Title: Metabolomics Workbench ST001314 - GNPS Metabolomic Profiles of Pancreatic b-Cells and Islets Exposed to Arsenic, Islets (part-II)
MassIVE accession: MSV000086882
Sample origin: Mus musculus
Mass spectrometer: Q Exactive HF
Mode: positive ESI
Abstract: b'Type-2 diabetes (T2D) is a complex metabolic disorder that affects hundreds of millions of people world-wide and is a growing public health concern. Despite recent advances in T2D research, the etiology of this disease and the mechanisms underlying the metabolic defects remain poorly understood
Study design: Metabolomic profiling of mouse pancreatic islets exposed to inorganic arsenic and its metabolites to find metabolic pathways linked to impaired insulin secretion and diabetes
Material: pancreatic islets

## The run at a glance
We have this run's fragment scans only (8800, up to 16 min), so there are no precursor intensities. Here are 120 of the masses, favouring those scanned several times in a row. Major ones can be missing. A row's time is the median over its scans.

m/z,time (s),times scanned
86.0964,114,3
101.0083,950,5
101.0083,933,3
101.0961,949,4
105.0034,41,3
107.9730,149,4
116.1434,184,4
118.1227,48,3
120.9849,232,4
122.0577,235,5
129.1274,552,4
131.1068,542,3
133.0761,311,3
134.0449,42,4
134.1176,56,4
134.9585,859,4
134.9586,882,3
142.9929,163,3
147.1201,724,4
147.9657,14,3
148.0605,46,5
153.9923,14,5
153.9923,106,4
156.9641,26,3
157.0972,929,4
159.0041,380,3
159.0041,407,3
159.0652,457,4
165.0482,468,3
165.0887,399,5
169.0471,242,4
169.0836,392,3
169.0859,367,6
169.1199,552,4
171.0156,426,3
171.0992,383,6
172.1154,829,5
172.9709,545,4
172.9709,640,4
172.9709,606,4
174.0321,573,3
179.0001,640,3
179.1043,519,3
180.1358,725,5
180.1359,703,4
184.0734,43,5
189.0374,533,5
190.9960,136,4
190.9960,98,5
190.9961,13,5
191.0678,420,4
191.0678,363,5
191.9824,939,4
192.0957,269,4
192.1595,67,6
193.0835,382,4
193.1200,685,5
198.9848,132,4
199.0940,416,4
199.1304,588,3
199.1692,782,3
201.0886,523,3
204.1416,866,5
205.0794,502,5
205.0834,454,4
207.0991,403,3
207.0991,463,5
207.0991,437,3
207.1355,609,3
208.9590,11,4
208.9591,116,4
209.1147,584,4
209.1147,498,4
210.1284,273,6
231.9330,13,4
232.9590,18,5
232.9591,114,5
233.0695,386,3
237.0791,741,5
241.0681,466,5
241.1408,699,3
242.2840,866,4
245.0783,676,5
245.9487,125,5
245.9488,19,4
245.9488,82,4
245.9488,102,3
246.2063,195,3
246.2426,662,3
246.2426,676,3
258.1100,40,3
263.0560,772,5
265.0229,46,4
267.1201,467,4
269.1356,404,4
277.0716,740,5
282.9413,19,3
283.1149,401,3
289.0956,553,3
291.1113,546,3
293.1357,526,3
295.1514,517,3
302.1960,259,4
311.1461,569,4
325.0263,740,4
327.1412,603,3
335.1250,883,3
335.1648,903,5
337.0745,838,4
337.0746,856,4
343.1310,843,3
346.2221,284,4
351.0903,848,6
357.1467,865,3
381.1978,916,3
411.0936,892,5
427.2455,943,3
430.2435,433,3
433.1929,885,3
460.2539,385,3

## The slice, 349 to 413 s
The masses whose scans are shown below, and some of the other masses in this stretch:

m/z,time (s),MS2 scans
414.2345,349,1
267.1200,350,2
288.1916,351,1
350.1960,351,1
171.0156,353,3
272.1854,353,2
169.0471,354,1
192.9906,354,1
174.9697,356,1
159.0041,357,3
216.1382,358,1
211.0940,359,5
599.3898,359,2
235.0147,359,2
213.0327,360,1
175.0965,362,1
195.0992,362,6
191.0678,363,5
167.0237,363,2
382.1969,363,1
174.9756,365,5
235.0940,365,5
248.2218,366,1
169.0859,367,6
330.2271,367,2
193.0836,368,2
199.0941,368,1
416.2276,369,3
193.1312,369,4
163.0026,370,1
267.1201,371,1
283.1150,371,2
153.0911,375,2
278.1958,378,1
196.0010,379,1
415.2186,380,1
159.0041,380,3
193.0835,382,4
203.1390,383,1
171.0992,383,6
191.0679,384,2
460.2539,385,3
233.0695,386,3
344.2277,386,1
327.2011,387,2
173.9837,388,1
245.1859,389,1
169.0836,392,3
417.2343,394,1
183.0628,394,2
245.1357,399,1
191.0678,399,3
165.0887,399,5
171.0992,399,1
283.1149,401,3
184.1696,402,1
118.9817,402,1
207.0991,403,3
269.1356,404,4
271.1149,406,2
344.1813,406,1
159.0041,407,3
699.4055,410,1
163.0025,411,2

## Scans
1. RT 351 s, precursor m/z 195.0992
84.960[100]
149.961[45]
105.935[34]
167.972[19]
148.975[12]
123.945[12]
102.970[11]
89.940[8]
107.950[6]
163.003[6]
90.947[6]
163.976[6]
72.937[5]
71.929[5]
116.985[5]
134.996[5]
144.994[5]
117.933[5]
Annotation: Reads as inorganic or metal-containing ion. Confidence 0.80.

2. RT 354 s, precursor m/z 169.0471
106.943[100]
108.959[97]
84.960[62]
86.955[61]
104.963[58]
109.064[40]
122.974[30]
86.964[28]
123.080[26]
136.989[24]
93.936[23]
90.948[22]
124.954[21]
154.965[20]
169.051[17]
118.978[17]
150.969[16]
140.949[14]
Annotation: Reads as inorganic or metal-containing ion. Confidence 0.80.

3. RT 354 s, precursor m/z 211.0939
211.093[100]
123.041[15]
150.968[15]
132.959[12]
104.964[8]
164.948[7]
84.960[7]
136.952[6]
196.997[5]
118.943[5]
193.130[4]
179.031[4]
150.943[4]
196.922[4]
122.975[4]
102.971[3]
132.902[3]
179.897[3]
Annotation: Ion C9H16NaO4+, likely [M+Na]+ of C9H16O4; structure open.

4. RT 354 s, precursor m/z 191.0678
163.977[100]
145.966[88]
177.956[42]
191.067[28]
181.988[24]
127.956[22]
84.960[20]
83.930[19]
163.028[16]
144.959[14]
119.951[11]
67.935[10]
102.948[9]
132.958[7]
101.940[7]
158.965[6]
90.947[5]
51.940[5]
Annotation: Reads as inorganic or metal-containing ion. Confidence 0.80.

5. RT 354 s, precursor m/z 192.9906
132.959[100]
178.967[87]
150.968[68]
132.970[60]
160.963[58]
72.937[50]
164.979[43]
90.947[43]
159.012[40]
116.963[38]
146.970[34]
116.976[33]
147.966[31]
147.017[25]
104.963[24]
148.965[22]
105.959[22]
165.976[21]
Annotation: Reads as inorganic or metal-containing ion. Confidence 0.80.

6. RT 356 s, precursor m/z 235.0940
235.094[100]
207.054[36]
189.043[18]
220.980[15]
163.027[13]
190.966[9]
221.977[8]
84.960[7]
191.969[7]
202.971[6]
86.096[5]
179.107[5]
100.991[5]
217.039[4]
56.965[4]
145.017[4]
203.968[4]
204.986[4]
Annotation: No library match. No confident formula.

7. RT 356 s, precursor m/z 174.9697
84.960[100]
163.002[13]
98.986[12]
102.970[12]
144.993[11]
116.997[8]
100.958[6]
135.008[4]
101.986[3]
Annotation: Reads as inorganic or metal-containing ion. Confidence 0.80.

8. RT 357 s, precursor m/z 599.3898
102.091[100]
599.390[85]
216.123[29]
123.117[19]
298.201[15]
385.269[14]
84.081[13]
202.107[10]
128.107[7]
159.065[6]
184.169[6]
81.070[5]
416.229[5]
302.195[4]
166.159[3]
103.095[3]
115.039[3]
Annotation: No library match. Tentative formulas, best first: C31H55N2O9+ 0.51. If C31H55N2O9+: assigned product ions: 385.269 C20H37N2O5+, 298.201 C16H28NO4+, 216.123 C10H18NO4+, 202.107 C9H16NO4+, 184.169 C11H22NO+, 159.065 C7H11O4+, 128.107 C7H14NO+, 123.117 C9H15+, 102.091 C5H12NO+, 84.081 C5H10N+, 81.070 C6H9+.

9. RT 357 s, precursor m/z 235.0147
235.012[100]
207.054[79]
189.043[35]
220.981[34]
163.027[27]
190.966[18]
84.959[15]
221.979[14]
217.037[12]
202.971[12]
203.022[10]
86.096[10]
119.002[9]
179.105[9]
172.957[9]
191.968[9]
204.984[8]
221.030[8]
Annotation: Best ion formula, uncertain: C8H8N2NaO3S+. Another ion of the same compound would help confirm this.

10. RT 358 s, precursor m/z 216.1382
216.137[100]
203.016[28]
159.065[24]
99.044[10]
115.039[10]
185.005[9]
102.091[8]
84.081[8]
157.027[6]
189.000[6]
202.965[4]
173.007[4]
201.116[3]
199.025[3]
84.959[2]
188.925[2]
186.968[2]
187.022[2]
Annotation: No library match. No confident formula.

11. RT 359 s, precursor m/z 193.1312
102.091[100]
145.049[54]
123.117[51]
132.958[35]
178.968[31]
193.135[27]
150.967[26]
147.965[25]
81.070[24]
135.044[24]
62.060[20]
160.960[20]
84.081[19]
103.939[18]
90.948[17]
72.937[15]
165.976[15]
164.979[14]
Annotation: Reads as inorganic or metal-containing ion. A better scan would help confirm this. Confidence 0.78.

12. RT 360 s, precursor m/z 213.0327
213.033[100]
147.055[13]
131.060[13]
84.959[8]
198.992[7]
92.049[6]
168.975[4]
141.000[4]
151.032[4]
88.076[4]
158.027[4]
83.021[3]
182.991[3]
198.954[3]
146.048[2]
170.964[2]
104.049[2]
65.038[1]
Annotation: Best ion formula, uncertain: C8H9N2O3S+. Confidence 0.81.
Fragment ions:
  65.038 C5H5+
  92.049 C6H6N+
  104.049 C7H6N+
  131.060 C8H7N2+ loss of H2O3S
  141.000 C6H5O2S+ loss of C2H4N2O
  146.048 C8H6N2O+•
  147.055 C8H7N2O+ loss of H2O2S
  151.032 C7H7N2S+ loss of CH2O3
  158.027 C6H8NO2S+ loss of C2HNO
  213.033 C8H9N2O3S+ precursor
Chance of each structure for C8H8N2O3S [M+H]+:
  1-methylbenzimidazole-2-sulfonic acid, Cn1c(S(=O)(=O)O)nc2ccccc21: 0.10
  none of these: 0.90

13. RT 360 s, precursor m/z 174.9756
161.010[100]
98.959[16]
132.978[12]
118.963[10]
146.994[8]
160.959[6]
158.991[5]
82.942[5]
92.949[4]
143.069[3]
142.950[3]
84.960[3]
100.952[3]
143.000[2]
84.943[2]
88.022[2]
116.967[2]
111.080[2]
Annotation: Reads as inorganic or metal-containing ion. Confidence 0.80.

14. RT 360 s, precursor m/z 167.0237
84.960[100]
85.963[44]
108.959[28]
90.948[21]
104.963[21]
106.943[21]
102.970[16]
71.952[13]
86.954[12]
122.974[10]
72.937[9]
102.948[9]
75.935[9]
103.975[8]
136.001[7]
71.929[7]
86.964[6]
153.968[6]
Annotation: Reads as inorganic or metal-containing ion. Confidence 0.80.

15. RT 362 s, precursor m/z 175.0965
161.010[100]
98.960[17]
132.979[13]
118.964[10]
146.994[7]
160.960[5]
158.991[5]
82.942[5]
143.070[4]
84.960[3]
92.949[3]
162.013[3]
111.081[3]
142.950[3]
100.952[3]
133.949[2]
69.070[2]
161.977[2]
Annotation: Best ion formula, uncertain: C8H15O4+. Possibly formed in the source. Some main peaks are unassigned, so the spectrum may be mixed.

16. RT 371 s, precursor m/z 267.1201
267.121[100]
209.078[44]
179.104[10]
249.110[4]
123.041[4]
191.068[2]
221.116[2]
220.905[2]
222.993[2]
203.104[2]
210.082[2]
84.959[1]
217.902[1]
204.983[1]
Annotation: Ion C12H20NaO5+, likely [M+Na]+ of C12H20O5; structure open. Confidence 0.90.
Fragment ions:
  123.041 C5H8NaO2+
  179.104 C9H16NaO2+ loss of C3H4O3
  191.068 C9H12NaO3+ loss of C3H8O2
  209.078 C9H14NaO4+ loss of C3H6O
  221.116 C11H18NaO3+ loss of CH2O2
  249.110 C12H18NaO4+ loss of H2O
  267.121 C12H20NaO5+ precursor

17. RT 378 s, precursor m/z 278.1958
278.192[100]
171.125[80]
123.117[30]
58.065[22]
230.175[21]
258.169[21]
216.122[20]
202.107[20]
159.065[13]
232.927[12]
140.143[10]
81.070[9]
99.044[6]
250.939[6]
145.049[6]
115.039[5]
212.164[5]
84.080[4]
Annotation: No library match. Tentative formulas, best first: C13H28NO5+ 0.90. If C13H28NO5+: peaks explained: 230.175 C12H24NO3+, 216.122 C10H18NO4+, 212.164 C12H22NO2+, 145.049 C6H9O4+, 140.143 C9H18N+, 123.117 C9H15+, 115.039 C5H7O3+, 99.044 C5H7O2+, 84.080 C5H10N+, 81.070 C6H9+, 58.065 C3H8N+.

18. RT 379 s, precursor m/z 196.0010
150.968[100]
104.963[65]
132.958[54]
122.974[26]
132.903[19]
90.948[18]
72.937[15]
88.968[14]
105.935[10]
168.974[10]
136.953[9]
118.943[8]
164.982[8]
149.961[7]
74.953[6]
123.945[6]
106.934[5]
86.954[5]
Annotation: Reads as inorganic or metal-containing ion. Confidence 0.80.

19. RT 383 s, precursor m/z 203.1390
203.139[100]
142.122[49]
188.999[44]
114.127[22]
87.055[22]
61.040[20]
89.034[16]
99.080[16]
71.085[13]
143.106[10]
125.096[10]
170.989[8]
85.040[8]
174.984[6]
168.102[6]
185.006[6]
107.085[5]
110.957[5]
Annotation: Ion formula C9H19N2O3+; adduct and structure open. Confidence 0.97.
Fragment ions:
  71.085 C5H11+
  85.040 C3H5N2O+
  87.055 C3H7N2O+
  89.034 C2H5N2O2+
  99.080 C6H11O+
  107.085 C8H11+
  114.127 C7H16N+ loss of C2H3NO3
  125.096 C8H13O+ loss of CH6N2O2
  142.122 C8H16NO+ loss of CH3NO2
  143.106 C8H15O2+ loss of CH4N2O
  168.102 C9H14NO2+ loss of H2O + NH3
  203.139 C9H19N2O3+ precursor

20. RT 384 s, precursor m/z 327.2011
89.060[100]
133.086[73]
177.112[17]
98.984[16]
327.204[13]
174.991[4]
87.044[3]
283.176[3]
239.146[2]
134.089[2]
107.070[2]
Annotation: Ion formula C14H31O8+; adduct and structure open. Confidence 1.00.
Fragment ions:
  89.060 C4H9O2+
  133.086 C6H13O3+
  177.112 C8H17O4+
  327.204 C14H31O8+ precursor

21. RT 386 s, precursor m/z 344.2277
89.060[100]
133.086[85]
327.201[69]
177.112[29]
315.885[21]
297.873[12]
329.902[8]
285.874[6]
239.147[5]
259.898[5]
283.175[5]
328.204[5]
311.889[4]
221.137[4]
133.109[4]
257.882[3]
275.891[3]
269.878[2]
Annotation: C14H30O8, seen as [M+NH4]+; assigned to heptaethylene glycol, OCCOCCOCCOCCOCCOCCOCCO. Confidence 0.93.
Fragment ions:
  89.060 C4H9O2+ (piece *CCOCCO)
  133.086 C6H13O3+ (piece *CCOCCOCCO)
  177.112 C8H17O4+ (piece *CCOCCOCCOCCO)
  283.175 C12H27O7+ (piece *OCCOCCOCCOCCOCCOCCO)
  327.201 C14H31O8+ loss of NH3
Chance of each structure for C14H30O8 [M+NH4]+:
  heptaethylene glycol, OCCOCCOCCOCCOCCOCCOCCO: 0.93
  none of these: 0.07

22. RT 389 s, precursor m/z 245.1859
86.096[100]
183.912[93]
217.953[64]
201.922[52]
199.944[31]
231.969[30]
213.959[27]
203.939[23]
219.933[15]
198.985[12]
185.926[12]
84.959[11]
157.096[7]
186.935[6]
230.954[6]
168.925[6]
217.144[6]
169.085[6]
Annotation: Best ion formula, uncertain: C12H25N2O3+. The call may need more than this one scan.

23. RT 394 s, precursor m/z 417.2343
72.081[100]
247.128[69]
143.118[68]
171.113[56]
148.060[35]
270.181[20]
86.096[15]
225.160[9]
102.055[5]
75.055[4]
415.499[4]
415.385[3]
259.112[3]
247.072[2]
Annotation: Ion C18H33N4O7+, likely [M+H]+ of C18H32N4O7; structure open. Confidence 0.99.
Fragment ions:
  72.081 C4H10N+
  86.096 C5H12N+
  102.055 C4H8NO2+
  143.118 C7H15N2O+
  148.060 C5H10NO4+
  171.113 C8H15N2O2+
  225.160 C12H21N2O2+
  247.128 C10H19N2O5+
  270.181 C13H24N3O3+
Chance of each structure for C18H32N4O7 [M+H]+:
  CC(C)CC(NC(=O)CN)C(=O)NC(C(=O)NC(CCC(=O)O)C(=O)O)C(C)C (in silico): 0.10
  CCC(C)C(NC(=O)CN)C(=O)NC(C(=O)NC(CCC(=O)O)C(=O)O)C(C)C (in silico): 0.03
  none of these: 0.87

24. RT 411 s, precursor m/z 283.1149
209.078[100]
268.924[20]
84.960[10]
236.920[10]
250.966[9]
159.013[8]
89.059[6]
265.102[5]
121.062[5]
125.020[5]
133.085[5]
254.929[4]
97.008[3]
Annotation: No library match. No confident formula.

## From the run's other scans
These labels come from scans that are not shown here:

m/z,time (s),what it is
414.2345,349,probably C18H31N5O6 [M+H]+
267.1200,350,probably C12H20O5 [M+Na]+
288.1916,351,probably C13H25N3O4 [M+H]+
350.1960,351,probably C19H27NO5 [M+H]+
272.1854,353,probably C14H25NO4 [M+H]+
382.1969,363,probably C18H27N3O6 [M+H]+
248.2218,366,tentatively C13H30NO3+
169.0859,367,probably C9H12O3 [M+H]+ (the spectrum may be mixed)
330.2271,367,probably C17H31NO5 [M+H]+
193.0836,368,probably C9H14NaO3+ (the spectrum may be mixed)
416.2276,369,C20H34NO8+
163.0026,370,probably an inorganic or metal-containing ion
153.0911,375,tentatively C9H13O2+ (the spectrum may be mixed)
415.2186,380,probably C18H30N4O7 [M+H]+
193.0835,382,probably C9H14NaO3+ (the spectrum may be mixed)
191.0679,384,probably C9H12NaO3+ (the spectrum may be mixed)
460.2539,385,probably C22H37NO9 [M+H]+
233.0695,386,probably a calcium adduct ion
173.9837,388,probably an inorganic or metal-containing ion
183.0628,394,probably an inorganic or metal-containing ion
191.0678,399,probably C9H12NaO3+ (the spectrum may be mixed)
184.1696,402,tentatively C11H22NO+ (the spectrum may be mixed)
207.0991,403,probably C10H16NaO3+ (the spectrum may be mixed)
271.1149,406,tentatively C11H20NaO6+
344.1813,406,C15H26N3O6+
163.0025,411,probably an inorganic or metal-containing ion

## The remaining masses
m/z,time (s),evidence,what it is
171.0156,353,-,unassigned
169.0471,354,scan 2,probably an inorganic or metal-containing ion
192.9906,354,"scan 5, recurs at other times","probably an inorganic or metal-containing ion (perhaps background, or a peak's tail)"
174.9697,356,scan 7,probably an inorganic or metal-containing ion
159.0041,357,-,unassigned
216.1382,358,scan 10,unassigned
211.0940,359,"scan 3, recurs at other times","probably C9H16O4 [M+Na]+ (perhaps background, or a peak's tail)"
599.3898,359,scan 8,unassigned
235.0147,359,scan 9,tentatively C8H8N2NaO3S+
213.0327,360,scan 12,tentatively C8H9N2O3S+
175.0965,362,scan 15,tentatively C8H15O4+ (the spectrum may be mixed)
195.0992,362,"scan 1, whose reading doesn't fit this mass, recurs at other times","unassigned (perhaps background, or a peak's tail)"
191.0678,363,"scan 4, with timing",probably [M+Na]+ of the molecule that gives 169.0859 (C9H12O3)
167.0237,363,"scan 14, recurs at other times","probably an inorganic or metal-containing ion (perhaps background, or a peak's tail)"
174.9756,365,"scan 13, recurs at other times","probably an inorganic or metal-containing ion (perhaps background, or a peak's tail)"
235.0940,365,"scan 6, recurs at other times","unassigned (perhaps background, or a peak's tail)"
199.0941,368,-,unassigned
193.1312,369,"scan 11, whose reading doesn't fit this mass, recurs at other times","unassigned (perhaps background, or a peak's tail)"
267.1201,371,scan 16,probably C12H20O5 [M+Na]+
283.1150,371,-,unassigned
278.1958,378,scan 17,unassigned
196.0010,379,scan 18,probably an inorganic or metal-containing ion
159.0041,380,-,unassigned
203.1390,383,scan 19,C9H19N2O3+
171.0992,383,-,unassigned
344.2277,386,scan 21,"heptaethylene glycol, C14H30O8 [M+NH4]+, usually a lab contaminant"
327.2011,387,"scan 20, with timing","probably [M+H]+ of the molecule that gives 344.2277 (heptaethylene glycol), usually a lab contaminant"
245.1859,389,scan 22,tentatively C12H25N2O3+
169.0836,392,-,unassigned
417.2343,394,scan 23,probably C18H32N4O7 [M+H]+
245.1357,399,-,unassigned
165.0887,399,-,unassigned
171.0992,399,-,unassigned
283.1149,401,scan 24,unassigned
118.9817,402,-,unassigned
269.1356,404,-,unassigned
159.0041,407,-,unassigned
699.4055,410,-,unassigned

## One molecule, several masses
- At 367 s, 2 masses probably come from one molecule, C9H12O3: 169.0859 [M+H]+ and 191.0678 [M+Na]+.
- At 386 s, 2 masses probably come from one molecule, heptaethylene glycol (C14H30O8), usually a lab contaminant: 344.2277 [M+NH4]+ and 327.2011 [M+H]+.